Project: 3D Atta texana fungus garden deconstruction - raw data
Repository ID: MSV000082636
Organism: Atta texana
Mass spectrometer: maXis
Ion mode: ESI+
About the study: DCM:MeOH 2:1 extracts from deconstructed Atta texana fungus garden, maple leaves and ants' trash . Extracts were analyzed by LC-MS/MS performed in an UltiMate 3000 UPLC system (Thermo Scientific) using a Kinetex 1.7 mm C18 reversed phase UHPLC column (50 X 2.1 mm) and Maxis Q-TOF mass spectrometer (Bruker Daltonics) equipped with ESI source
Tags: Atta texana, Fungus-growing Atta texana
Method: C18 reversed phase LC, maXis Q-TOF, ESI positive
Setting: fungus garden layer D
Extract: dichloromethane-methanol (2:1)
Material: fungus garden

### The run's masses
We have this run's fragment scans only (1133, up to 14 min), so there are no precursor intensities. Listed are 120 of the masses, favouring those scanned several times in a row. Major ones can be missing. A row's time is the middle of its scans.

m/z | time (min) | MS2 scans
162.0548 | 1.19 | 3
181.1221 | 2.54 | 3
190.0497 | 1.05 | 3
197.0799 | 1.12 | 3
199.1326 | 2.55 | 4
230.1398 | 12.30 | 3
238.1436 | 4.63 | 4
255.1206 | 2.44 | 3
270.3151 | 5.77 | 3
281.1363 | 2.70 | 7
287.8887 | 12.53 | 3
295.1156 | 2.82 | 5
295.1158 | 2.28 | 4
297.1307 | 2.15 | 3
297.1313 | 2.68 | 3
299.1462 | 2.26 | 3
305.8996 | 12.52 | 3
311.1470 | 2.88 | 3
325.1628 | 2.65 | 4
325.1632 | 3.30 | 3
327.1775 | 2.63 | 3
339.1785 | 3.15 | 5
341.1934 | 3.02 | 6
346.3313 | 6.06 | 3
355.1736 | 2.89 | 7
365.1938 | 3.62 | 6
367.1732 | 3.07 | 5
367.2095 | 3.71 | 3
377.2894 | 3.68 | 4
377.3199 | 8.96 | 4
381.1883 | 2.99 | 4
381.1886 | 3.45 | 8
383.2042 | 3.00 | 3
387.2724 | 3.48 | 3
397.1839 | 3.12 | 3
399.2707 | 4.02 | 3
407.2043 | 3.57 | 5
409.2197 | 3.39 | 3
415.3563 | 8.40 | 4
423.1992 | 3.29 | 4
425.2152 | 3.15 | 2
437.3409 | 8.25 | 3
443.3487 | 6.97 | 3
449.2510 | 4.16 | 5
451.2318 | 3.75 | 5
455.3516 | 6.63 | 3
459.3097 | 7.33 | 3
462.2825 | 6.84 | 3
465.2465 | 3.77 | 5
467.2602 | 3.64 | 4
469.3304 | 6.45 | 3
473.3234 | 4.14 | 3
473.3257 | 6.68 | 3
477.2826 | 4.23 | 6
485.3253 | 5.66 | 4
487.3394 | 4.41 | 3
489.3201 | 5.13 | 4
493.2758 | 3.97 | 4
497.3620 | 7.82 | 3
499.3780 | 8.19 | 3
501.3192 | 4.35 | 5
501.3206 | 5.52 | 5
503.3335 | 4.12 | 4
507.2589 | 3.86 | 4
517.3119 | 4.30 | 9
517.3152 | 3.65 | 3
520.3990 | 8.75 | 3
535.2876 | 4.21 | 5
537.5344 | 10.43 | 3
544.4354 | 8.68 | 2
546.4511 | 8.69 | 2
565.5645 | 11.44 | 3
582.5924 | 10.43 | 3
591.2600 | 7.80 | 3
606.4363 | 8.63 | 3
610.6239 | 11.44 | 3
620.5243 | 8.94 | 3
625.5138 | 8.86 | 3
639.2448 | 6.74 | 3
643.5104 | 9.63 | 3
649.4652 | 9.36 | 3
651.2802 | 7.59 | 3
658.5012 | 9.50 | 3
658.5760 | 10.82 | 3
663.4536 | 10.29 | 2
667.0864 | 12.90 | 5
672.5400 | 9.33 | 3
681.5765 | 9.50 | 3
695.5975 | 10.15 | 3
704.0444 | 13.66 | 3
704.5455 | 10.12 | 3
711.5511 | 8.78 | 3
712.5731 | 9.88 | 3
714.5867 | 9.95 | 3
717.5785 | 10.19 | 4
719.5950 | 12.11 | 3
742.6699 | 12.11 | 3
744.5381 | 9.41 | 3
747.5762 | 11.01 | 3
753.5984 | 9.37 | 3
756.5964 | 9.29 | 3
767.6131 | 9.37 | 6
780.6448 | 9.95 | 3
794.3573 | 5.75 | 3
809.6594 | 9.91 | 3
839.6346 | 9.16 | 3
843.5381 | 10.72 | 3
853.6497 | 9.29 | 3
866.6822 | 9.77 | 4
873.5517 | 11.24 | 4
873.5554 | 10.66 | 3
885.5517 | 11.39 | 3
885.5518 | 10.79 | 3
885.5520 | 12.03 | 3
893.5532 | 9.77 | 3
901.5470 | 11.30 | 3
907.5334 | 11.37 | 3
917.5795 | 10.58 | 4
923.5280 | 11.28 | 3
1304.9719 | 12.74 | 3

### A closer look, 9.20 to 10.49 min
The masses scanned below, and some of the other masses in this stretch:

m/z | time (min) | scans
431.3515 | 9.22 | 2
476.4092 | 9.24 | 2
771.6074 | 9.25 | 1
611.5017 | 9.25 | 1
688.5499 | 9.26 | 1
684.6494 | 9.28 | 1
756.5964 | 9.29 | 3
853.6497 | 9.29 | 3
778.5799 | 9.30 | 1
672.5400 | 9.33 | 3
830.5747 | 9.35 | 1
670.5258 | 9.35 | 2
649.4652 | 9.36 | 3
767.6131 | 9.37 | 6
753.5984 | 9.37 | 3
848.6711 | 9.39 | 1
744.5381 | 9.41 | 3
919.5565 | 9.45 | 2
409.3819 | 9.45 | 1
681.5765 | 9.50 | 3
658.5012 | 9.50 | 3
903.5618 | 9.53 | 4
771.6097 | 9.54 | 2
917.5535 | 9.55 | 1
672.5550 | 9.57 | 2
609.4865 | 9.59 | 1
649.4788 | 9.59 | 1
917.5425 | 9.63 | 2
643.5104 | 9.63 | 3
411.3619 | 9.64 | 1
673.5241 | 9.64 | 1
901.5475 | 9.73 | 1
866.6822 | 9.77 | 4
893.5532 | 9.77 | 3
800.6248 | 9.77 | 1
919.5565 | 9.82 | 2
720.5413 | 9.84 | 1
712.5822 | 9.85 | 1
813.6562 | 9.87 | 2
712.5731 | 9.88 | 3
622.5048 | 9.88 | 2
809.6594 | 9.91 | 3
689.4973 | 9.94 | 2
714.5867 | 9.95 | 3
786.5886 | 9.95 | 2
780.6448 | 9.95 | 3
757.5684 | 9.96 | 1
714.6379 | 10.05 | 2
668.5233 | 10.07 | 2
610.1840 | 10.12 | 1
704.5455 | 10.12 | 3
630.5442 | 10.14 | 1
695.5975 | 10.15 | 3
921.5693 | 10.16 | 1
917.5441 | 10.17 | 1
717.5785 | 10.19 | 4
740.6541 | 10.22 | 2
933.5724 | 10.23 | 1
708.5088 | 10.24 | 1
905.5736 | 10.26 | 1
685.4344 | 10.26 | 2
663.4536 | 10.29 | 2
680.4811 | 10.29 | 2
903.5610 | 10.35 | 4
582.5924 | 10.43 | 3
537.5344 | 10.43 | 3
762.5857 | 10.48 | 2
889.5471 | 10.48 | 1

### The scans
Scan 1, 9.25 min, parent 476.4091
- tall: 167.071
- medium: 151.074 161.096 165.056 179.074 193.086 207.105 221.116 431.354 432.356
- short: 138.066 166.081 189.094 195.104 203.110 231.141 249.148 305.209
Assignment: Ion formula probably C30H54NO3+.

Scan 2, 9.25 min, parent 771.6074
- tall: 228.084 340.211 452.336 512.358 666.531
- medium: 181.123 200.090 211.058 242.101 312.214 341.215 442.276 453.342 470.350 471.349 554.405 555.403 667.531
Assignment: C43H83N2O9+; most likely C43H79NO9 as [M+NH4]+. No structure assigned. Confidence 0.76.
Peak assignments: m/z 666.531 C39H72NO7+ loss of C4H11NO2; m/z 555.403 C30H55N2O7+; m/z 554.405 C31H56NO7+; m/z 512.358 C28H50NO7+; m/z 470.350 C26H48NO6+; m/z 453.342 C23H49O8+; m/z 452.336 C26H46NO5+; m/z 340.211 C18H30NO5+; m/z 242.101 C11H16NO5+; m/z 200.090 C9H14NO4+

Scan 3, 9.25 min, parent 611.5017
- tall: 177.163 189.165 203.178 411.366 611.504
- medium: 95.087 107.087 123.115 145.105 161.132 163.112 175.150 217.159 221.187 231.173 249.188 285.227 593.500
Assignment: Ion formula probably C40H67O4+. This scan alone may not settle the call.

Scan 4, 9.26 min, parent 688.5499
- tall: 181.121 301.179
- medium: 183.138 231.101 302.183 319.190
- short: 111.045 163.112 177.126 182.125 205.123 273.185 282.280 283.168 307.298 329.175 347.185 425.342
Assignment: By mass alone: 163.112 C11H15O+, 111.045 C6H7O2+. No formula scored well. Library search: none.

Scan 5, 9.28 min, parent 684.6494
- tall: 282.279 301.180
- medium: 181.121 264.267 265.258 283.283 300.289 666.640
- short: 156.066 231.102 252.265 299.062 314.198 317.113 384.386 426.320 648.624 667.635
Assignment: C42H86NO5+; most likely C42H85NO5 as [M+H]+. No structure assigned.

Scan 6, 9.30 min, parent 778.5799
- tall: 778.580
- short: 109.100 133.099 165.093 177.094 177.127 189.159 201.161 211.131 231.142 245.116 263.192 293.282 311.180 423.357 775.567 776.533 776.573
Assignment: Ion formula probably C43H81NNaO9+. This scan alone may not settle the call.

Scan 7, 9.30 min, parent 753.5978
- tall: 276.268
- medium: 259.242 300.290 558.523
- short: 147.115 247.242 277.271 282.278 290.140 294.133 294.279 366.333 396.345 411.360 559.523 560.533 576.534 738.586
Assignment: Likely the lipid HexCer 37:4;O2 (C43H77NO8, [M+NH4]+). Confidence 0.78.
Peak assignments: m/z 576.534 C37H70NO3+ loss of C6H11NO5; m/z 558.523 C37H68NO2+ loss of C6H13NO6; m/z 396.345 C24H46NO3+; m/z 300.290 C18H38NO2+; m/z 294.279 C19H36NO+; m/z 294.133 C15H20NO5+; m/z 276.268 C19H34N+; m/z 259.242 C19H31+

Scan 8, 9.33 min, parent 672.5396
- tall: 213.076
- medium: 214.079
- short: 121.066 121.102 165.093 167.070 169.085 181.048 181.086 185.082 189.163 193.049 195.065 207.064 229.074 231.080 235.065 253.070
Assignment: Ion formula probably C38H74NO8+. Confidence 0.72.
Peak assignments: m/z 253.070 C12H13O6+; m/z 213.076 C10H13O5+; m/z 195.065 C10H11O4+; m/z 193.049 C10H9O4+; m/z 189.163 C14H21+; m/z 181.086 C10H13O3+; m/z 167.070 C9H11O3+

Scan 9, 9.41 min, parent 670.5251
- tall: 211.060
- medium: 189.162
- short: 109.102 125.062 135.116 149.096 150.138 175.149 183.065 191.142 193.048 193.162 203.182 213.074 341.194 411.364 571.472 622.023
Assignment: C38H72NO8+; most likely C38H68O8 as [M+NH4]+. No structure assigned. This scan alone may not settle the call. Confidence 0.76.
Peak assignments: m/z 571.472 C37H63O4+; m/z 341.194 C18H29O6+; m/z 211.060 C10H11O5+; m/z 191.142 C13H19O+; m/z 183.065 C9H11O4+; m/z 149.096 C10H13O+; m/z 135.116 C10H15+; m/z 109.102 C8H13+
Chance of each structure for C38H68O8 [M+NH4]+: CCCCCCCCCCCCC(O)C1CCC(C(O)CCCC2OC(C)(C)OC2CCCCCC(O)CC2=CC(C)OC2=O)O1, p=0.15; CCCCCCCCCCCCC(O)C1CCC(C(O)CCC2CC(CCCCCC(O)CC3=CC(C)OC3=O)OC(C)(C)O2)O1, p=0.09; CCCCCCCCCCCCC1OC(C)(C)OC1CCC(O)C1CCC(CC(O)CCCCCC(O)CC2=CC(C)OC2=O)O1, p=0.07; CCCCCCCCCCCCC(O)C1CCC(C(O)CCC(O)C2CCC(CCCCCCC(O)CC3=CC(C)OC3=O)O2)O1, p=0.04; not listed, p=0.65

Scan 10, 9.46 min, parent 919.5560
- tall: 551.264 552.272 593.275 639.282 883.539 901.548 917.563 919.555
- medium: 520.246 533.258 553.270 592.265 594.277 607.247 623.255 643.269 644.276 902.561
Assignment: C55H75N4O8+; most likely C55H74N4O8 as [M+H]+. No structure assigned. This scan alone may not settle the call. Confidence 0.72.
Peak assignments: m/z 919.555 C55H75N4O8+ (precursor); m/z 901.548 C55H73N4O7+ loss of H2O; m/z 883.539 C55H71N4O6+ loss of 2 H2O; m/z 644.276 C41H40O7+•; m/z 639.282 C36H39N4O7+; m/z 593.275 C35H37N4O5+; m/z 592.265 C32H38N3O8+; m/z 533.258 C26H37N4O8+

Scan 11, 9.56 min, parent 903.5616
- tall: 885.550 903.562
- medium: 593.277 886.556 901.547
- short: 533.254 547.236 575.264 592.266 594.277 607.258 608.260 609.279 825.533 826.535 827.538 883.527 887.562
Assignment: C55H75N4O7+; most likely C55H74N4O7 as [M+H]+. No structure assigned. Confidence 0.79.
Peak assignments: m/z 903.562 C55H75N4O7+ (precursor); m/z 886.556 C55H74N4O6+•; m/z 885.550 C55H73N4O6+ loss of H2O; m/z 827.538 C54H71N2O5+ loss of CH4N2O2; m/z 826.535 C50H72N3O7+ loss of C5H3N; m/z 825.533 C53H69N4O4+ loss of C2H6O3; m/z 608.260 C35H36N4O6+•; m/z 607.258 C37H37NO7+•; m/z 593.277 C35H37N4O5+; m/z 592.266 C37H38NO6+; m/z 575.264 C35H35N4O4+; m/z 547.236 C33H31N4O4+

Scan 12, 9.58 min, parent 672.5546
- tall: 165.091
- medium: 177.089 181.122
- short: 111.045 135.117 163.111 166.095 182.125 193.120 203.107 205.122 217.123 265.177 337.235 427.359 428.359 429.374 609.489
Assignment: Ion formula probably C42H74NO5+. This scan alone may not settle the call. Confidence 0.77.
Peak assignments: m/z 429.374 C29H49O2+; m/z 427.359 C29H47O2+; m/z 337.235 C20H33O4+; m/z 217.123 C14H17O2+; m/z 203.107 C13H15O2+; m/z 181.122 C11H17O2+; m/z 165.091 C10H13O2+; m/z 111.045 C6H7O2+

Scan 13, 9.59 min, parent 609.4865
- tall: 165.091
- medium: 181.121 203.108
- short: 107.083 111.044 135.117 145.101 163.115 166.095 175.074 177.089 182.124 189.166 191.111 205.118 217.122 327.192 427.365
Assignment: Ion formula probably C40H65O4+. This scan alone may not settle the call. Confidence 0.81.
Peak assignments: m/z 217.122 C14H17O2+; m/z 181.121 C11H17O2+; m/z 165.091 C10H13O2+; m/z 145.101 C11H13+; m/z 135.117 C10H15+; m/z 111.044 C6H7O2+

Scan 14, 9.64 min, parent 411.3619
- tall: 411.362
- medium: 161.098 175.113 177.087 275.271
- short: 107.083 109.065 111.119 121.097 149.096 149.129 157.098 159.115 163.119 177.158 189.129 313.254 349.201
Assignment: Ion formula probably C29H47O+.

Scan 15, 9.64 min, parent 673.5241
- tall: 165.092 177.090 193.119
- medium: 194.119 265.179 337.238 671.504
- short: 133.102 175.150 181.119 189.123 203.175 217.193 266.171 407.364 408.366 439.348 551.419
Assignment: By mass alone: 165.092 C10H13O2+, 133.102 C10H13+. No formula scored well. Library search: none.

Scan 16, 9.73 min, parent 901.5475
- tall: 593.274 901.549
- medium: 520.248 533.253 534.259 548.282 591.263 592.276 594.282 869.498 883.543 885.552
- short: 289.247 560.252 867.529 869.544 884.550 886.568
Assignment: Ion formula probably C55H73N4O7+. This scan alone may not settle the call. Confidence 0.82.
Peak assignments: m/z 901.549 C55H73N4O7+ (precursor); m/z 869.498 C54H67N3O7+•; m/z 594.282 C37H40NO6+; m/z 593.274 C35H37N4O5+; m/z 591.263 C37H37NO6+•; m/z 560.252 C35H34N3O4+; m/z 548.282 C39H36N2O+•; m/z 534.259 C30H36N3O6+; m/z 520.248 C34H34NO4+

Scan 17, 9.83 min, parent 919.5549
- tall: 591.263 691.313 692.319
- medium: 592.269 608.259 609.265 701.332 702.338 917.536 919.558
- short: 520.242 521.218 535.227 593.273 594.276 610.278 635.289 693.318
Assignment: Ion formula probably C55H75N4O8+. This scan alone may not settle the call. Confidence 0.82.
Peak assignments: m/z 919.558 C55H75N4O8+ (precursor); m/z 702.338 C42H46N4O6+•; m/z 701.332 C44H47NO7+•; m/z 692.319 C42H46NO8+; m/z 691.313 C40H43N4O7+; m/z 635.289 C37H39N4O6+; m/z 610.278 C37H40NO7+; m/z 608.259 C35H36N4O6+•; m/z 591.263 C35H35N4O5+; m/z 520.242 C29H34N3O6+

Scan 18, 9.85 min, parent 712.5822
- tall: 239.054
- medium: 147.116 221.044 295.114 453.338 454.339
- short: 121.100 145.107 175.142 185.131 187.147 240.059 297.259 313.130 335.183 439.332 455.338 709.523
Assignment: No formula scored well. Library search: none.

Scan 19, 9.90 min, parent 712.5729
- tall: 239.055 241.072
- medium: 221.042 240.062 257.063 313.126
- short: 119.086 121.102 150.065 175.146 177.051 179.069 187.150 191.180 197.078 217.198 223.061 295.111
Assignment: By mass alone: 119.086 C9H11+. No formula scored well. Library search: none.

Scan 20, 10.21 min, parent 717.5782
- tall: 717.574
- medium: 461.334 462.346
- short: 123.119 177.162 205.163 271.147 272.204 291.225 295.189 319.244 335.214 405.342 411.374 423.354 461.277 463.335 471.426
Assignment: The ion is C46H78NaO4+. Another ion of the same compound would help confirm this.

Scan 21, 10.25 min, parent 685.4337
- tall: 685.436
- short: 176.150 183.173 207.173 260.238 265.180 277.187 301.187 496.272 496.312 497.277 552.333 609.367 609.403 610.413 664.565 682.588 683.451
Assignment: Ion formula probably C42H63NaO4P+. Another ion of the same compound would help confirm this.

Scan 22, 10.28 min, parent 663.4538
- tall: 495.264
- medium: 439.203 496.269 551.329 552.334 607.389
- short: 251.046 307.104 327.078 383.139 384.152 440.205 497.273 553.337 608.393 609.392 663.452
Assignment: Putatively Tris(2,4-di-tert-butylphenyl)phosphate (C42H63O4P, [M+H]+): CC(C)(C)c1ccc(OP(=O)(Oc2ccc(C(C)(C)C)cc2C(C)(C)C)Oc2ccc(C(C)(C)C)cc2C(C)(C)C)c(C(C)(C)C)c1.
Peak assignments: m/z 663.452 C42H64O4P+ (precursor); m/z 607.389 C38H56O4P+ loss of C4H8; m/z 551.329 C34H48O4P+ loss of C8H16; m/z 495.264 C30H40O4P+ loss of C12H24; m/z 439.203 C26H32O4P+; m/z 383.139 C22H24O4P+; m/z 327.078 C18H16O4P+

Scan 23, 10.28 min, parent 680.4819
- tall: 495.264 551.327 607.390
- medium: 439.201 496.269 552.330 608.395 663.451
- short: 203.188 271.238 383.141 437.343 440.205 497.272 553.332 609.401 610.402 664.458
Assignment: Comes out with scan 22, and the two masses fit one molecule, C42H63O4P, as [M+H]+ there and [M+NH4]+ here. Likely Tris(2,4-di-tert-butylphenyl)phosphate, CC(C)(C)c1ccc(OP(=O)(Oc2ccc(C(C)(C)C)cc2C(C)(C)C)Oc2ccc(C(C)(C)C)cc2C(C)(C)C)c(C(C)(C)C)c1 (C42H63O4P, [M+NH4]+). Confidence 0.84.
Peak assignments: m/z 663.451 C42H64O4P+ loss of NH3; m/z 607.390 C38H56O4P+ loss of C4H11N; m/z 551.327 C34H48O4P+ loss of C8H19N; m/z 495.264 C30H40O4P+ loss of C12H27N; m/z 439.201 C26H32O4P+
Chance of each structure for C42H63O4P [M+NH4]+: Tris(2,4-di-tert-butylphenyl)phosphate, CC(C)(C)c1ccc(OP(=O)(Oc2ccc(C(C)(C)C)cc2C(C)(C)C)Oc2ccc(C(C)(C)C)cc2C(C)(C)C)c(C(C)(C)C)c1, p=0.84; not listed, p=0.16

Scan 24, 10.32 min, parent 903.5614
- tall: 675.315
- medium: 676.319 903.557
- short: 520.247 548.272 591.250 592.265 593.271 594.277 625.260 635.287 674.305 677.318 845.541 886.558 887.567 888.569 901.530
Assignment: Ion formula probably C55H75N4O7+. This scan alone may not settle the call. Confidence 0.80.
Peak assignments: m/z 903.557 C55H75N4O7+ (precursor); m/z 675.315 C40H43N4O6+; m/z 520.247 C34H34NO4+

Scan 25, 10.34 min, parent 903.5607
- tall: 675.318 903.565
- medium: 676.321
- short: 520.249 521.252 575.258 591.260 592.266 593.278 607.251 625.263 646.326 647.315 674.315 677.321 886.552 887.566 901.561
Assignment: C55H75N4O7+; most likely C55H74N4O7 as [M+H]+. No structure assigned. This scan alone may not settle the call. Confidence 0.82.
Peak assignments: m/z 675.318 C40H43N4O6+; m/z 625.263 C35H37N4O7+; m/z 593.278 C35H37N4O5+; m/z 592.266 C37H38NO6+; m/z 591.260 C35H35N4O5+; m/z 520.249 C34H34NO4+

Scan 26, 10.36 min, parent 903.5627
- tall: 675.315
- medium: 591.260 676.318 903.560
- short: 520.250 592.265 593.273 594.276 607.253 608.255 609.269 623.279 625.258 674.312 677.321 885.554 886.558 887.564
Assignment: C55H75N4O7+; most likely C55H74N4O7 as [M+H]+. No structure assigned. This scan alone may not settle the call. Confidence 0.76.
Peak assignments: m/z 903.560 C55H75N4O7+ (precursor); m/z 885.554 C55H73N4O6+ loss of H2O; m/z 675.315 C40H43N4O6+; m/z 609.269 C35H37N4O6+; m/z 607.253 C35H35N4O6+; m/z 593.273 C35H37N4O5+; m/z 592.265 C35H36N4O5+•; m/z 591.260 C35H35N4O5+; m/z 520.250 C34H34NO4+

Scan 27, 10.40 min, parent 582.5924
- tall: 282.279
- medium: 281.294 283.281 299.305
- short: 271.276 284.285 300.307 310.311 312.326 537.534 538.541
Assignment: Likely N-[2-(hexadecanoylamino)ethyl]octadecanamide, CCCCCCCCCCCCCCCCCC(=O)NCCNC(=O)CCCCCCCCCCCCCCC or a close isomer (C36H72N2O2, [M+NH4]+). Confidence 0.71.
Peak assignments: m/z 537.534 C34H69N2O2+ loss of C2H7N; m/z 299.305 C18H39N2O+; m/z 282.279 C18H36NO+; m/z 281.294 C18H37N2+

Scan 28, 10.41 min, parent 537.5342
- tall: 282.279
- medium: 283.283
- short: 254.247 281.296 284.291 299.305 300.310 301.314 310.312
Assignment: Tentatively N-[2-(hexadecanoylamino)ethyl]hexadecanamide, CCCCCCCCCCCCCCCC(=O)NCCNC(=O)CCCCCCCCCCCCCCC or a related isomer (C34H68N2O2, [M+H]+). Confidence 0.68. Class: Fatty Acyls.
Peak assignments: m/z 299.305 C18H39N2O+; m/z 282.279 C18H36NO+; m/z 281.296 C18H37N2+

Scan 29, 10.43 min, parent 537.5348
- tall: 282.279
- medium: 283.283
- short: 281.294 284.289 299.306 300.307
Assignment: Tentatively N-[2-(hexadecanoylamino)ethyl]hexadecanamide, CCCCCCCCCCCCCCCC(=O)NCCNC(=O)CCCCCCCCCCCCCCC or a related isomer (C34H68N2O2, [M+H]+). Confidence 0.68. Class: Fatty Acyls.
Peak assignments: m/z 299.306 C18H39N2O+; m/z 282.279 C18H36NO+; m/z 281.294 C18H37N2+

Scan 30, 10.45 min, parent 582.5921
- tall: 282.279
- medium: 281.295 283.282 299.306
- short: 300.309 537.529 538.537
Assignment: Likely N-[2-(hexadecanoylamino)ethyl]octadecanamide, CCCCCCCCCCCCCCCCCC(=O)NCCNC(=O)CCCCCCCCCCCCCCC or a close isomer (C36H72N2O2, [M+NH4]+). Confidence 0.71.
Peak assignments: m/z 299.306 C18H39N2O+; m/z 282.279 C18H36NO+; m/z 281.295 C18H37N2+

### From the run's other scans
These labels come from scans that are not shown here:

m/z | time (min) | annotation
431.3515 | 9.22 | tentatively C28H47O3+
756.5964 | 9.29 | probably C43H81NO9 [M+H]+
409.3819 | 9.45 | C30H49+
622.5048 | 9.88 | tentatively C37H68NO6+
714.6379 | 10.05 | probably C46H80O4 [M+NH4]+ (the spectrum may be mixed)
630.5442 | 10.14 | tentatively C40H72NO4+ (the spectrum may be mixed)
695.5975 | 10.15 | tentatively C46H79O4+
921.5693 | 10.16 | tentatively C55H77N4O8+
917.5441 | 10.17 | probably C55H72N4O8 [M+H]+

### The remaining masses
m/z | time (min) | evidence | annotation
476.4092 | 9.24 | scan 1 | tentatively C30H54NO3+
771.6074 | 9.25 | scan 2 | probably C43H79NO9 [M+NH4]+
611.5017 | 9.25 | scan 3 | tentatively C40H67O4+
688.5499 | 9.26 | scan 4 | no label
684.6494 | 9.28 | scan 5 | probably C42H85NO5 [M+H]+
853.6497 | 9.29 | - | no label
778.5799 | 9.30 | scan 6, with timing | probably [M+Na]+ of the molecule that gives 756.5964 (C43H81NO9)
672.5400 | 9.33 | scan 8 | tentatively C38H74NO8+
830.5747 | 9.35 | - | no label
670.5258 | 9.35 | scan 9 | probably C38H68O8 [M+NH4]+
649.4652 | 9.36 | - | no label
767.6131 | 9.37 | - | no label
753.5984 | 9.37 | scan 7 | likely HexCer 37:4;O2, C43H77NO8 [M+NH4]+
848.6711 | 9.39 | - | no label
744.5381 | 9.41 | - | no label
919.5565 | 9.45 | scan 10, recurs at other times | probably C55H74N4O8 [M+H]+ (perhaps background, or a peak's tail)
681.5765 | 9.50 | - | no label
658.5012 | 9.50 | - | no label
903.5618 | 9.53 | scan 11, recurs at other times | probably C55H74N4O7 [M+H]+ (perhaps background, or a peak's tail)
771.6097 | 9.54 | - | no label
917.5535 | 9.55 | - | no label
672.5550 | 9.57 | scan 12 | tentatively C42H74NO5+
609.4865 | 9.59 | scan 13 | tentatively C40H65O4+
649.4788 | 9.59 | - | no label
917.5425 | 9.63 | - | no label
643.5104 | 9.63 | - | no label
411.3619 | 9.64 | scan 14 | tentatively C29H47O+
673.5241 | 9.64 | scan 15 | no label
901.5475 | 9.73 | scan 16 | tentatively C55H73N4O7+
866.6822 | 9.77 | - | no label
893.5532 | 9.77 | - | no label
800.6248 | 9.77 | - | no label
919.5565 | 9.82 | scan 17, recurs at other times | tentatively C55H75N4O8+ (perhaps background, or a peak's tail)
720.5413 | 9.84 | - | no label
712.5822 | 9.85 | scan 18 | no label
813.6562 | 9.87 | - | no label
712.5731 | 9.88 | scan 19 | no label
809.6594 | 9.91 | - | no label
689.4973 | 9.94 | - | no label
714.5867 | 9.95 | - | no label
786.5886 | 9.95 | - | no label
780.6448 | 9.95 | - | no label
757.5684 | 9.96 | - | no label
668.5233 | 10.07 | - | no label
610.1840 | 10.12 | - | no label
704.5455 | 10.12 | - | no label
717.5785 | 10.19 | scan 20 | probably C46H78NaO4+
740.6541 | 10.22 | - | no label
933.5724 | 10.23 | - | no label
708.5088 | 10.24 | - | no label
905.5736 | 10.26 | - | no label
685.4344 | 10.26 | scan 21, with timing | probably [M+Na]+ of the molecule that gives 663.4536 (putatively Tris(2,4-di-tert-butylphenyl)phosphate), usually a lab contaminant
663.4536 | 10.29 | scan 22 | putatively Tris(2,4-di-tert-butylphenyl)phosphate, C42H63O4P [M+H]+, usually a lab contaminant
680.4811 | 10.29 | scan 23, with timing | probably [M+NH4]+ of the molecule that gives 663.4536 (putatively Tris(2,4-di-tert-butylphenyl)phosphate), usually a lab contaminant
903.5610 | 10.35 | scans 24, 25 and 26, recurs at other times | probably C55H74N4O7 [M+H]+ (perhaps background, or a peak's tail)
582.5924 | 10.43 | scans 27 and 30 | likely N-[2-(hexadecanoylamino)ethyl]octadecanamide or an isomer, C36H72N2O2 [M+NH4]+, usually a lab contaminant
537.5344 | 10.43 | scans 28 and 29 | tentatively N-[2-(hexadecanoylamino)ethyl]hexadecanamide or an isomer, C34H68N2O2 [M+H]+, usually a lab contaminant
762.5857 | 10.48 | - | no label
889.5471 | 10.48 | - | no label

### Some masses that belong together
- At 9.29 min, 2 masses probably come from one molecule, C43H81NO9: 756.5964 [M+H]+ and 778.5799 [M+Na]+.
- At 10.29 min, 3 masses probably come from one molecule, putatively Tris(2,4-di-tert-butylphenyl)phosphate (C42H63O4P), usually a lab contaminant: 663.4536 [M+H]+, 685.4344 [M+Na]+ and 680.4811 [M+NH4]+.